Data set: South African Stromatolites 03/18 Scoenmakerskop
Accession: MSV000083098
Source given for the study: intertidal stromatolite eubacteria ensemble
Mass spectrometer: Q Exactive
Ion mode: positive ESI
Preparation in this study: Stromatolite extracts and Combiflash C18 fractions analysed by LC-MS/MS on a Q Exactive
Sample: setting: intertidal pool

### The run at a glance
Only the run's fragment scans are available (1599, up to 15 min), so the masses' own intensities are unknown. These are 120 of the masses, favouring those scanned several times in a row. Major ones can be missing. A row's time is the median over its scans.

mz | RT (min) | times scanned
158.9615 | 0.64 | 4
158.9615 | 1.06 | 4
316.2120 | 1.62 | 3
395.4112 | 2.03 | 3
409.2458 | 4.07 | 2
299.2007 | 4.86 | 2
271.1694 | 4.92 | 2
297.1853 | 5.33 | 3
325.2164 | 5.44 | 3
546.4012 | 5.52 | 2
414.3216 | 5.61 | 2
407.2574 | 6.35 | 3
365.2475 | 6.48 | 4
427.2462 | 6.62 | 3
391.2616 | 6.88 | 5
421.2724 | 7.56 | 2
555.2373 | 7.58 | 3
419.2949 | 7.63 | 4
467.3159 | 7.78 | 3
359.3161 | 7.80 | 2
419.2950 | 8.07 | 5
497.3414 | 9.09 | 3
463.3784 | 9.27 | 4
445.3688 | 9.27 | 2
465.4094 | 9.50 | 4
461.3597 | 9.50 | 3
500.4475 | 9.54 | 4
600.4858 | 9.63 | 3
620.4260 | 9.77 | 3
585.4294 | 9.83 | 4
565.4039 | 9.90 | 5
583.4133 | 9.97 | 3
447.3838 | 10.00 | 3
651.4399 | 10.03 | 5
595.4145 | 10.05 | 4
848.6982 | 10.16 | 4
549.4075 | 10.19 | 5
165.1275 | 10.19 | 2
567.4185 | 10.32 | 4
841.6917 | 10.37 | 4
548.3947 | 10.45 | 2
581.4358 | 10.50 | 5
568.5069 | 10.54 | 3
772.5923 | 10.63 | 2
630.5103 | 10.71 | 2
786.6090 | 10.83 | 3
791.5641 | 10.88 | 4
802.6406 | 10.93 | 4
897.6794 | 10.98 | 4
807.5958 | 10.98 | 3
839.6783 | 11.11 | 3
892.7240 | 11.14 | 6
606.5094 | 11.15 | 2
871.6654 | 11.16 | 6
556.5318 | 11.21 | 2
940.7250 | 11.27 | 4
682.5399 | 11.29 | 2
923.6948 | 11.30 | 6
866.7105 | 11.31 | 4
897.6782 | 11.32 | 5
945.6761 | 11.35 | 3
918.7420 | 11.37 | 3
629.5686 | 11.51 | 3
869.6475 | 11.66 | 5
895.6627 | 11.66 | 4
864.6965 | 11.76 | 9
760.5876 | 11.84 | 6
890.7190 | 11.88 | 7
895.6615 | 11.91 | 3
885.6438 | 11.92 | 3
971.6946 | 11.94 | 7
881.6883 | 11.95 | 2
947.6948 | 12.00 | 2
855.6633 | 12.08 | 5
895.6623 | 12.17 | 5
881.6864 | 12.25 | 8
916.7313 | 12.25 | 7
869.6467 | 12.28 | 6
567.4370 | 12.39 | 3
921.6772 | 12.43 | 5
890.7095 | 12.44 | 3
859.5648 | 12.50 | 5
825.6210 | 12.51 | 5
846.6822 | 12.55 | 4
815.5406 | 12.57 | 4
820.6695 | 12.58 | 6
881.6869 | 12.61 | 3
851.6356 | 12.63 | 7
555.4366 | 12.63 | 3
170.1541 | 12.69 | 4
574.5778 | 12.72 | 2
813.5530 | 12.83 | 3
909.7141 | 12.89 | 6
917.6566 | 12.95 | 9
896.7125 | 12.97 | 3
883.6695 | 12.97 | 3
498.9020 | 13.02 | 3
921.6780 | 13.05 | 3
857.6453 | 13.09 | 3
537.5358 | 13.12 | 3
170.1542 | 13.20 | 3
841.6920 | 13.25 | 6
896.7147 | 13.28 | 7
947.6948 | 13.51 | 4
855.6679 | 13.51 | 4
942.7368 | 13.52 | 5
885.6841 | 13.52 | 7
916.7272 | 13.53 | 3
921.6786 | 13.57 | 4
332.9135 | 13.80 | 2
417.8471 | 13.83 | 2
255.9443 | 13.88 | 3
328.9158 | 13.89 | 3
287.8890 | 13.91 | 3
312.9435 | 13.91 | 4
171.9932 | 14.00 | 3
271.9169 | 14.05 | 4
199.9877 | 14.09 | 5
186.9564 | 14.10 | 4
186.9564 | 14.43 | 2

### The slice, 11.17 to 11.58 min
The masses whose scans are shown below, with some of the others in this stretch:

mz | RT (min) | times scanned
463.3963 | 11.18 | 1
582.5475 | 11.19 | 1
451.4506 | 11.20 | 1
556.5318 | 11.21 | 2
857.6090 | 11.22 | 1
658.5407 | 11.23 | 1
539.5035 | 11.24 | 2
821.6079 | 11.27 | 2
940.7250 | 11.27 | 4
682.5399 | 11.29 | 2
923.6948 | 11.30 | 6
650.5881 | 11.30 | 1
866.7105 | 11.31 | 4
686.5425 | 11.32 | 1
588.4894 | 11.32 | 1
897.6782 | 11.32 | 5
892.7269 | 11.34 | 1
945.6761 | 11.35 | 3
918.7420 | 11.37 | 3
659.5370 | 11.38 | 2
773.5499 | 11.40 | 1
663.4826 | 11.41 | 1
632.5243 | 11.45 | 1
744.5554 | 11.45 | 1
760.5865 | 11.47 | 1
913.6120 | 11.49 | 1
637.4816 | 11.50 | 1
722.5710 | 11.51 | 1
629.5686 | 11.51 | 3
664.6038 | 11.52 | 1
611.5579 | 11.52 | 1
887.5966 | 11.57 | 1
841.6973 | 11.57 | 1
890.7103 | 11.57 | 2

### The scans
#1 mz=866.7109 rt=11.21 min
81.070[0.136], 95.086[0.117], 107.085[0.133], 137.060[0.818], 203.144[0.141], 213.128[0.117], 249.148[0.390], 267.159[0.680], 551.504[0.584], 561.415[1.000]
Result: C51H96NO9+; most likely C51H92O9 as [M+NH4]+. No structure assigned. Another ion of the same compound would help confirm this.
Peak assignments:
- 81.070: C6H9+
- 95.086: C7H11+
- 107.085: C8H11+
- 137.060: C8H9O2+
- 203.144: C14H19O+
- 213.128: C15H17O+
- 249.148: C15H21O3+
- 267.159: C15H23O4+
- 551.504: C35H67O4+

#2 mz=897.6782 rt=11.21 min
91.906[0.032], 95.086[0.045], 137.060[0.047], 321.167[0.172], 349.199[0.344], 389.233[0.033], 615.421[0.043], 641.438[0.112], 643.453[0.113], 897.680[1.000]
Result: Best ion formula, uncertain: C62H89O4+. Another ion of the same compound would help confirm this.

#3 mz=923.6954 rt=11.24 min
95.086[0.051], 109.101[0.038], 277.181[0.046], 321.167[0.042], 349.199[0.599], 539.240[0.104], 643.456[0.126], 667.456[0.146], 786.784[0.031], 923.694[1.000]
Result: Best ion formula, uncertain: C55H96NaO9+.
Peak assignments:
- 95.086: C7H11+
- 109.101: C8H13+
- 277.181: C17H25O3+
- 321.167: C16H26NaO5+
- 349.199: C18H30NaO5+
- 667.456: C39H64NaO7+
- 923.694: C55H96NaO9+ (precursor)

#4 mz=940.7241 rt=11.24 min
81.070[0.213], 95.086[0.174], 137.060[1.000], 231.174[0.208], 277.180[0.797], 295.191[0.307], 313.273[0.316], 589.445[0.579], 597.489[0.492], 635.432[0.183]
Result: Small ions: 95.086 C7H11+, 81.070 C6H9+.

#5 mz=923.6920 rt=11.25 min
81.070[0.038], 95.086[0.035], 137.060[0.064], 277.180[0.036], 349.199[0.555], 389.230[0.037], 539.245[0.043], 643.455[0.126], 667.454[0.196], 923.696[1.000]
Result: Best ion formula, uncertain: C55H96NaO9+.
Peak assignments:
- 81.070: C6H9+
- 95.086: C7H11+
- 137.060: C8H9O2+
- 277.180: C17H25O3+
- 349.199: C18H30NaO5+
- 389.230: C21H34NaO5+
- 643.455: C37H64NaO7+
- 667.454: C39H64NaO7+
- 923.696: C55H96NaO9+ (precursor)

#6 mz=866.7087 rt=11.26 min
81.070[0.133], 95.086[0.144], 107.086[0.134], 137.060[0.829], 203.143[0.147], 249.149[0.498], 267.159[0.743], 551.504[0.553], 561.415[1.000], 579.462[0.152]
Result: C51H96NO9+; most likely C51H92O9 as [M+NH4]+. No structure assigned. Another ion of the same compound would help confirm this.
Peak assignments:
- 81.070: C6H9+
- 95.086: C7H11+
- 107.086: C8H11+
- 137.060: C8H9O2+
- 203.143: C14H19O+
- 249.149: C15H21O3+
- 267.159: C15H23O4+
- 551.504: C35H67O4+
- 579.462: C35H63O6+

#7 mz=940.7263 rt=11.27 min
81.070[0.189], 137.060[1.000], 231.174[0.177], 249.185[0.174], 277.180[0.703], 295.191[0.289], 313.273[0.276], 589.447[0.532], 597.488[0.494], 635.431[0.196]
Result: Small ions: 81.070 C6H9+.

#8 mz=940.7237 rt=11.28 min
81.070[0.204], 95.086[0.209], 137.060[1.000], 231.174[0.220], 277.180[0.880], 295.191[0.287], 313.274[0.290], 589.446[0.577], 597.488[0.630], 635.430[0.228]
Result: Small ions: 95.086 C7H11+, 81.070 C6H9+.

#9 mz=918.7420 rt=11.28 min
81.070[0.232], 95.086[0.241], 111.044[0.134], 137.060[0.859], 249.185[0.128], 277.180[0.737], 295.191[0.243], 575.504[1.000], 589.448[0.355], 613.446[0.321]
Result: Small ions: 111.044 C6H7O2+, 95.086 C7H11+, 81.070 C6H9+.

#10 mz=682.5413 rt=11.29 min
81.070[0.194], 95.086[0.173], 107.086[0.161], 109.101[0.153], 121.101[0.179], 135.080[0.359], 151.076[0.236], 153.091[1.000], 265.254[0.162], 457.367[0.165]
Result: Tentative formulas, best first: C43H72NO5+ 0.86. The first would be C43H68O5 as [M+NH4]+. Under C43H72NO5+: assigned ions: 457.367 C30H49O3+, 265.254 C18H33O+, 153.091 C9H13O2+, 151.076 C9H11O2+, 135.080 C9H11O+, 109.101 C8H13+, 107.086 C8H11+, 95.086 C7H11+, 81.070 C6H9+.

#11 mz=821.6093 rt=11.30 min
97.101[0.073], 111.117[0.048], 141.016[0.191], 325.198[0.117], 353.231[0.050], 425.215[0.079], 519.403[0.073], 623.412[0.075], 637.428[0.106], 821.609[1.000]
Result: Small ions: 111.117 C8H15+, 97.101 C7H13+.

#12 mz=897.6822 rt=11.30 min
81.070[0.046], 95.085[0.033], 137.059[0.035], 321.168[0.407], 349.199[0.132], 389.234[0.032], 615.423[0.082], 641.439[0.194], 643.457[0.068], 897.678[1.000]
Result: Best ion formula, uncertain: C53H94NaO9+. Another ion of the same compound would help confirm this.
Peak assignments:
- 81.070: C6H9+
- 95.085: C7H11+
- 137.059: C8H9O2+
- 321.168: C16H26NaO5+
- 349.199: C18H30NaO5+
- 389.234: C23H33O5+
- 615.423: C35H60NaO7+
- 641.439: C37H62NaO7+
- 897.678: C53H94NaO9+ (precursor)

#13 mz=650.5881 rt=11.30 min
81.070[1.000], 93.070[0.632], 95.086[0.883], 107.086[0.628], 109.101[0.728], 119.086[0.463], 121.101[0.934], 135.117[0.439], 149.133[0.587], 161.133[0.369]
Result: Best ion formula, uncertain: C44H76NO2+.
Peak assignments:
- 81.070: C6H9+
- 93.070: C7H9+
- 95.086: C7H11+
- 107.086: C8H11+
- 109.101: C8H13+
- 119.086: C9H11+
- 135.117: C10H15+
- 149.133: C11H17+
- 161.133: C12H17+

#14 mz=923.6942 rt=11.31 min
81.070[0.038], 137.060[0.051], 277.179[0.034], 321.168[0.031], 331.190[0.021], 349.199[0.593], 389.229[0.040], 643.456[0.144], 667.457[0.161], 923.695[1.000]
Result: Best ion formula, uncertain: C55H96NaO9+.
Peak assignments:
- 81.070: C6H9+
- 137.060: C8H9O2+
- 277.179: C17H25O3+
- 321.168: C16H26NaO5+
- 349.199: C18H30NaO5+
- 389.229: C21H34NaO5+
- 667.457: C39H64NaO7+
- 923.695: C55H96NaO9+ (precursor)

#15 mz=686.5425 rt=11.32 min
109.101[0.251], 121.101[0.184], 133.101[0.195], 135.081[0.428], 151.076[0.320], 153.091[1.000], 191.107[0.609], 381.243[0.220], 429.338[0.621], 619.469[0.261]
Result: Best ion formula, uncertain: C35H76NO11+. The call may need more than this one scan.
Structure candidates for C35H72O11 [M+NH4]+, most likely first:
- CCCCCCCCCCCCCCCOCCOCCOCCOCCOCCOCCOCCOCCOCCOCCO (12%)
- something else (88%)
Peak assignments:
- 109.101: C8H13+
- 133.101: C10H13+
- 135.081: C9H11O+
- 151.076: C9H11O2+
- 153.091: C9H13O2+
- 191.107: C12H15O2+

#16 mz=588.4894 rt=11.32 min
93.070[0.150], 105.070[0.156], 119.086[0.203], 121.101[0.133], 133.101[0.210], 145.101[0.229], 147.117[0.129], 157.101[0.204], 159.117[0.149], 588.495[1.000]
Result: Small ions: 159.117 C12H15+, 157.101 C12H13+, 147.117 C11H15+, 145.101 C11H13+, 133.101 C10H13+, 119.086 C9H11+, 105.070 C8H9+, 93.070 C7H9+. Tentative formulas, best first: C39H62N3O+ 0.16.

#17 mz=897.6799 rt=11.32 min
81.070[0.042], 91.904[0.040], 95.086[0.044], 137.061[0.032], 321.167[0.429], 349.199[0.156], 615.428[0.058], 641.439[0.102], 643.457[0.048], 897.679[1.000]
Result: Small ions: 95.086 C7H11+, 81.070 C6H9+.

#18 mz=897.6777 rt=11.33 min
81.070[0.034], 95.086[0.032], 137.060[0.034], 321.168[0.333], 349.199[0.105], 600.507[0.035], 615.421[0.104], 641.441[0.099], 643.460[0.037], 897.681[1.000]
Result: Best ion formula, uncertain: C62H89O4+. Another ion of the same compound would help confirm this.

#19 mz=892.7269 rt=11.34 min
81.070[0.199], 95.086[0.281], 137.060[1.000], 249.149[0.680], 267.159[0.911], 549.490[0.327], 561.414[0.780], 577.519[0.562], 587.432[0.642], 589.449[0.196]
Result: C53H98NO9+; most likely C53H94O9 as [M+NH4]+. No structure assigned. This scan alone may not settle the call.
Peak assignments:
- 81.070: C6H9+
- 95.086: C7H11+
- 137.060: C8H9O2+
- 249.149: C15H21O3+
- 267.159: C15H23O4+
- 561.414: C34H57O6+
- 577.519: C37H69O4+
- 589.449: C36H61O6+

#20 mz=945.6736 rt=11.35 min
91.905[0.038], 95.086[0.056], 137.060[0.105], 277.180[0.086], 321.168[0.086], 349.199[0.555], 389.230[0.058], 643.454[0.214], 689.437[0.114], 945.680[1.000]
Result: Small ions: 95.086 C7H11+.

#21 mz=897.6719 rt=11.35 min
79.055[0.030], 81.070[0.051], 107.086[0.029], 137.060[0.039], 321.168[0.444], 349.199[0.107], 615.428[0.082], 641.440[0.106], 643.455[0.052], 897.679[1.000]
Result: Small ions: 107.086 C8H11+, 81.070 C6H9+, 79.055 C6H7+.

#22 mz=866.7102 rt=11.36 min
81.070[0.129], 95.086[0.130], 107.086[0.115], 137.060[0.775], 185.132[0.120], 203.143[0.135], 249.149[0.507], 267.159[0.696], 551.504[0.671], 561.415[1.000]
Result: C51H96NO9+; most likely C51H92O9 as [M+NH4]+. No structure assigned. Another ion of the same compound would help confirm this.
Peak assignments:
- 81.070: C6H9+
- 95.086: C7H11+
- 107.086: C8H11+
- 137.060: C8H9O2+
- 185.132: C14H17+
- 203.143: C14H19O+
- 249.149: C15H21O3+
- 267.159: C15H23O4+
- 551.504: C35H67O4+

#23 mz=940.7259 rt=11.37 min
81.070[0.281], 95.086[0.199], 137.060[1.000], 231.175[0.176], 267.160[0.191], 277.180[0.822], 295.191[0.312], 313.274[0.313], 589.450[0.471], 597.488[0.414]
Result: Small ions: 95.086 C7H11+, 81.070 C6H9+.

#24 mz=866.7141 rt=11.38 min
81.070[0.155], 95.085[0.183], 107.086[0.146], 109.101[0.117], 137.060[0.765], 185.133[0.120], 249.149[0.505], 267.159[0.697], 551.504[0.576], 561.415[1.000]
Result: Small ions: 109.101 C8H13+, 107.086 C8H11+, 95.085 C7H11+, 81.070 C6H9+.

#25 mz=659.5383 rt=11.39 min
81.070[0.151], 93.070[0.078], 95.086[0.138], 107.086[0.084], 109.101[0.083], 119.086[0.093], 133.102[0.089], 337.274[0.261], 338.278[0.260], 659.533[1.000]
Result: Small ions: 133.102 C10H13+, 119.086 C9H11+, 109.101 C8H13+, 107.086 C8H11+, 95.086 C7H11+, 93.070 C7H9+, 81.070 C6H9+.

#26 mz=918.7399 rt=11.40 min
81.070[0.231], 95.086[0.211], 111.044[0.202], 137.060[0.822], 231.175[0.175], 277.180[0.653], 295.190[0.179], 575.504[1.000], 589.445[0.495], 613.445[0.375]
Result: Small ions: 111.044 C6H7O2+, 95.086 C7H11+, 81.070 C6H9+.

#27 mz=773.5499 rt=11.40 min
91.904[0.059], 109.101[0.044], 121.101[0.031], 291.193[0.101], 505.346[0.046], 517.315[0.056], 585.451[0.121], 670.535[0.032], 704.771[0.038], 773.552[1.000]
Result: Small ions: 109.101 C8H13+.

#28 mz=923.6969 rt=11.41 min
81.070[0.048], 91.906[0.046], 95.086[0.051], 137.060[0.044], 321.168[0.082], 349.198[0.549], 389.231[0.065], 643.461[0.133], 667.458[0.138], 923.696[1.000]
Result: Best ion formula, uncertain: C55H96NaO9+.
Peak assignments:
- 81.070: C6H9+
- 95.086: C7H11+
- 137.060: C8H9O2+
- 321.168: C16H26NaO5+
- 349.198: C18H30NaO5+
- 923.696: C55H96NaO9+ (precursor)

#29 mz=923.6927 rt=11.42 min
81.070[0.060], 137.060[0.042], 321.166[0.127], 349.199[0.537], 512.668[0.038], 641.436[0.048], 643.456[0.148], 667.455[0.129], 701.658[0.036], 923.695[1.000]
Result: Best ion formula, uncertain: C55H96NaO9+.
Peak assignments:
- 81.070: C6H9+
- 137.060: C8H9O2+
- 321.166: C16H26NaO5+
- 349.199: C18H30NaO5+
- 667.455: C39H64NaO7+
- 923.695: C55H96NaO9+ (precursor)

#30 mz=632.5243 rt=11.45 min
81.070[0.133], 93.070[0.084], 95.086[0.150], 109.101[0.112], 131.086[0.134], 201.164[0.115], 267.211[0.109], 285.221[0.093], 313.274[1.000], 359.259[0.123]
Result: Best ion formula, uncertain: C39H70NO5+.
Peak assignments:
- 81.070: C6H9+
- 93.070: C7H9+
- 95.086: C7H11+
- 109.101: C8H13+
- 131.086: C10H11+
- 201.164: C15H21+
- 267.211: C20H27+
- 285.221: C20H29O+
- 313.274: C19H37O3+
- 359.259: C23H35O3+

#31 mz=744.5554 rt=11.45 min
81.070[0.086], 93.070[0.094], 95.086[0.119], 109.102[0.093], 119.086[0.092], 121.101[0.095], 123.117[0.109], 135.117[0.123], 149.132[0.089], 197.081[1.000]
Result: Best ion formula, uncertain: C48H74NO5+.
Peak assignments:
- 81.070: C6H9+
- 93.070: C7H9+
- 95.086: C7H11+
- 109.102: C8H13+
- 119.086: C9H11+
- 123.117: C9H15+
- 135.117: C10H15+
- 149.132: C11H17+
- 197.081: C10H13O4+

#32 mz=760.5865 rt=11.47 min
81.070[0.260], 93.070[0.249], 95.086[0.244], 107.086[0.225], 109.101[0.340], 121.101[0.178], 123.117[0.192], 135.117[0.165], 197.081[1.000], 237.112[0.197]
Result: Small ions: 135.117 C10H15+, 123.117 C9H15+, 109.101 C8H13+, 107.086 C8H11+, 95.086 C7H11+, 93.070 C7H9+, 81.070 C6H9+. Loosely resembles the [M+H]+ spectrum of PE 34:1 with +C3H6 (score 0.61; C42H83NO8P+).

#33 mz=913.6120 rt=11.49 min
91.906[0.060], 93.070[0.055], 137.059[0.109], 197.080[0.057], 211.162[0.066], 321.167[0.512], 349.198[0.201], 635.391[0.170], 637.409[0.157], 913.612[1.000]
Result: Small ions: 93.070 C7H9+.

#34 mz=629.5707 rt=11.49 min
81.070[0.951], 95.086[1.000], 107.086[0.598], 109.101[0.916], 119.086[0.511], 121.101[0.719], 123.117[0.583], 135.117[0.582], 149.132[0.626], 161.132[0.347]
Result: Tentative formulas, best first: C38H77O6+ 0.52. The first would be C38H76O6 as [M+H]+. Under C38H77O6+: assigned ions: 161.132 C12H17+, 149.132 C11H17+, 135.117 C10H15+, 123.117 C9H15+, 119.086 C9H11+, 109.101 C8H13+, 107.086 C8H11+, 95.086 C7H11+, 81.070 C6H9+.

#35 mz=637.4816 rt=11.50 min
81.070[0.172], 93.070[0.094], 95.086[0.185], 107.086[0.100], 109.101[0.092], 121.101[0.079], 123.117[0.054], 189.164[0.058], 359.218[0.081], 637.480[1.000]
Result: Best ion formula, uncertain: C39H66NaO5+.
Peak assignments:
- 81.070: C6H9+
- 93.070: C7H9+
- 95.086: C7H11+
- 107.086: C8H11+
- 109.101: C8H13+
- 123.117: C9H15+
- 189.164: C14H21+
- 359.218: C20H32NaO4+
- 637.480: C39H66NaO5+ (precursor)

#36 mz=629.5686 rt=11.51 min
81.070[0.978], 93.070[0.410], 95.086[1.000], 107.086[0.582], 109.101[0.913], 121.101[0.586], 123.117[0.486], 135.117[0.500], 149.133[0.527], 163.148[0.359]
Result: Tentative formulas, best first: C45H73O+ 0.69. The first would be C45H72O as [M+H]+. Under C45H73O+: fragments: 163.148 C12H19+, 149.133 C11H17+, 135.117 C10H15+, 123.117 C9H15+, 109.101 C8H13+, 107.086 C8H11+, 95.086 C7H11+, 93.070 C7H9+, 81.070 C6H9+.

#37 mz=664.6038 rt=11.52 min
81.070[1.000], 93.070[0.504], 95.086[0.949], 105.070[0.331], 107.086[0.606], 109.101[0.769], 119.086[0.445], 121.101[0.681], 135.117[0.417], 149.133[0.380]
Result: C45H78NO2+; most likely C45H74O2 as [M+NH4]+. No structure assigned. Class: Prenol lipids.
Structure candidates for C45H74O2 [M+NH4]+, most likely first:
- CC(C)=CCCC(C)=CCCC(C)=CCCC(C)C(=O)CCC(C)=CCCC(C)=CCCC(C)=CCCC(C)=CCCC(C)=CCO (5%)
- CC(=CCCC(C)=CCCC(C)=CCCC(C)=CCCC(C)=CCCC(C)=CCCC(C)=CCCC(C)=CCO)CC=CC(C)(C)O (4%)
- CC(C)=CCCC(C)=CCCC(C)=CCCC(C)=CCCC(C)=CCCC(C)=CCCC(C)=CCCC(C)=CCCC1(C)OC1CO (4%)
- CC(C)=CCCC(C)=CCCC(C)=CCCC(C)=CCCC(C)=CCCC1(C)OC1CCC(C)=CCCC(C)=CCCC(C)=CCO (4%)
- something else (83%)
Peak assignments:
- 81.070: C6H9+
- 93.070: C7H9+
- 95.086: C7H11+
- 105.070: C8H9+
- 107.086: C8H11+
- 109.101: C8H13+
- 119.086: C9H11+
- 135.117: C10H15+
- 149.133: C11H17+

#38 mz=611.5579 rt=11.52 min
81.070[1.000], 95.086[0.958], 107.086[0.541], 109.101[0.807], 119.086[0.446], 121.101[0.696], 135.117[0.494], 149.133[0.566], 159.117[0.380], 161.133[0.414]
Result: Comes out with scan 37, and the two masses fit one molecule, C45H74O2, as [M+NH4]+ there and [M+H-2H2O]+ here. From this scan alone: Small ions: 161.133 C12H17+, 159.117 C12H15+, 149.133 C11H17+, 135.117 C10H15+, 119.086 C9H11+, 109.101 C8H13+, 107.086 C8H11+, 95.086 C7H11+, 81.070 C6H9+. Tentative formulas, best first: C45H71+ 0.15.

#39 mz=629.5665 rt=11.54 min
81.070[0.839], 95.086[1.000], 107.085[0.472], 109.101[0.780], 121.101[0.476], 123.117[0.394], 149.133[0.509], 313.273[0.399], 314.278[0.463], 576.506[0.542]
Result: Comes out with scan 37, and together they fit one molecule, C45H74O2, as [M+NH4]+ there and [M+H-H2O]+ here. Going by this scan only: Tentative formulas, best first: C45H73O+ 0.85. The first would be C45H72O as [M+H]+. Under C45H73O+: assigned ions: 149.133 C11H17+, 123.117 C9H15+, 109.101 C8H13+, 107.085 C8H11+, 95.086 C7H11+, 81.070 C6H9+.

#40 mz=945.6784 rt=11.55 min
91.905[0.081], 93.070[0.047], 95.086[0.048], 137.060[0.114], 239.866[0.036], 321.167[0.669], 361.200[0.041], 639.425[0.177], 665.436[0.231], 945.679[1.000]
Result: Small ions: 137.060 C8H9O2+, 95.086 C7H11+, 93.070 C7H9+.

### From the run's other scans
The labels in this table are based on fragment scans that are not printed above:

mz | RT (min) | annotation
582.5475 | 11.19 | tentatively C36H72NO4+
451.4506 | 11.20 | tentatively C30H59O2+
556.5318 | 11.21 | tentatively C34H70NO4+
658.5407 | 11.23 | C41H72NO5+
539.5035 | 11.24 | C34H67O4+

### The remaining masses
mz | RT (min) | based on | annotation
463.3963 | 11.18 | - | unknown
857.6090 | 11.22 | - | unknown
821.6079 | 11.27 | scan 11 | unknown
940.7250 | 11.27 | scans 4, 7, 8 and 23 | unknown
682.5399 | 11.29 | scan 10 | unknown
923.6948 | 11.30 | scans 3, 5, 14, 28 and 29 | tentatively C55H96NaO9+
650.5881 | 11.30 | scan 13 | tentatively C44H76NO2+
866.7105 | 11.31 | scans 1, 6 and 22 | probably C51H92O9 [M+NH4]+
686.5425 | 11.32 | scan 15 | tentatively C35H76NO11+
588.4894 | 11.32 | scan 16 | unknown
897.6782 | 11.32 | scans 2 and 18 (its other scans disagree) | tentatively C62H89O4+
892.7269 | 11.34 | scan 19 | probably C53H94O9 [M+NH4]+
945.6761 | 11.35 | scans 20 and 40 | unknown
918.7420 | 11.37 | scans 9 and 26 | unknown
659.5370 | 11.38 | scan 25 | unknown
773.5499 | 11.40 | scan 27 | unknown
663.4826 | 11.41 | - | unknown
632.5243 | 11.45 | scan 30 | tentatively C39H70NO5+
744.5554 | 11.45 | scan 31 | tentatively C48H74NO5+
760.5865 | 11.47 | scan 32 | unknown
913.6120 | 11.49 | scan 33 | unknown
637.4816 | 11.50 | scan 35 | tentatively C39H66NaO5+
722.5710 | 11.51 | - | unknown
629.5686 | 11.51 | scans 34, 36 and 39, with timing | probably [M+H-H2O]+ of the molecule that gives 664.6038 (C45H74O2)
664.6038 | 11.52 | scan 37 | probably C45H74O2 [M+NH4]+
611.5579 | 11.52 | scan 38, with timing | probably [M+H-2H2O]+ of the molecule that gives 664.6038 (C45H74O2)
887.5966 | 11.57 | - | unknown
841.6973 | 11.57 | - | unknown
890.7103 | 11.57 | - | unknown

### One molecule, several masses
- At 11.52 min, 3 masses probably come from one molecule, C45H74O2: 664.6038 [M+NH4]+, 629.5686 [M+H-H2O]+ and 611.5579 [M+H-2H2O]+.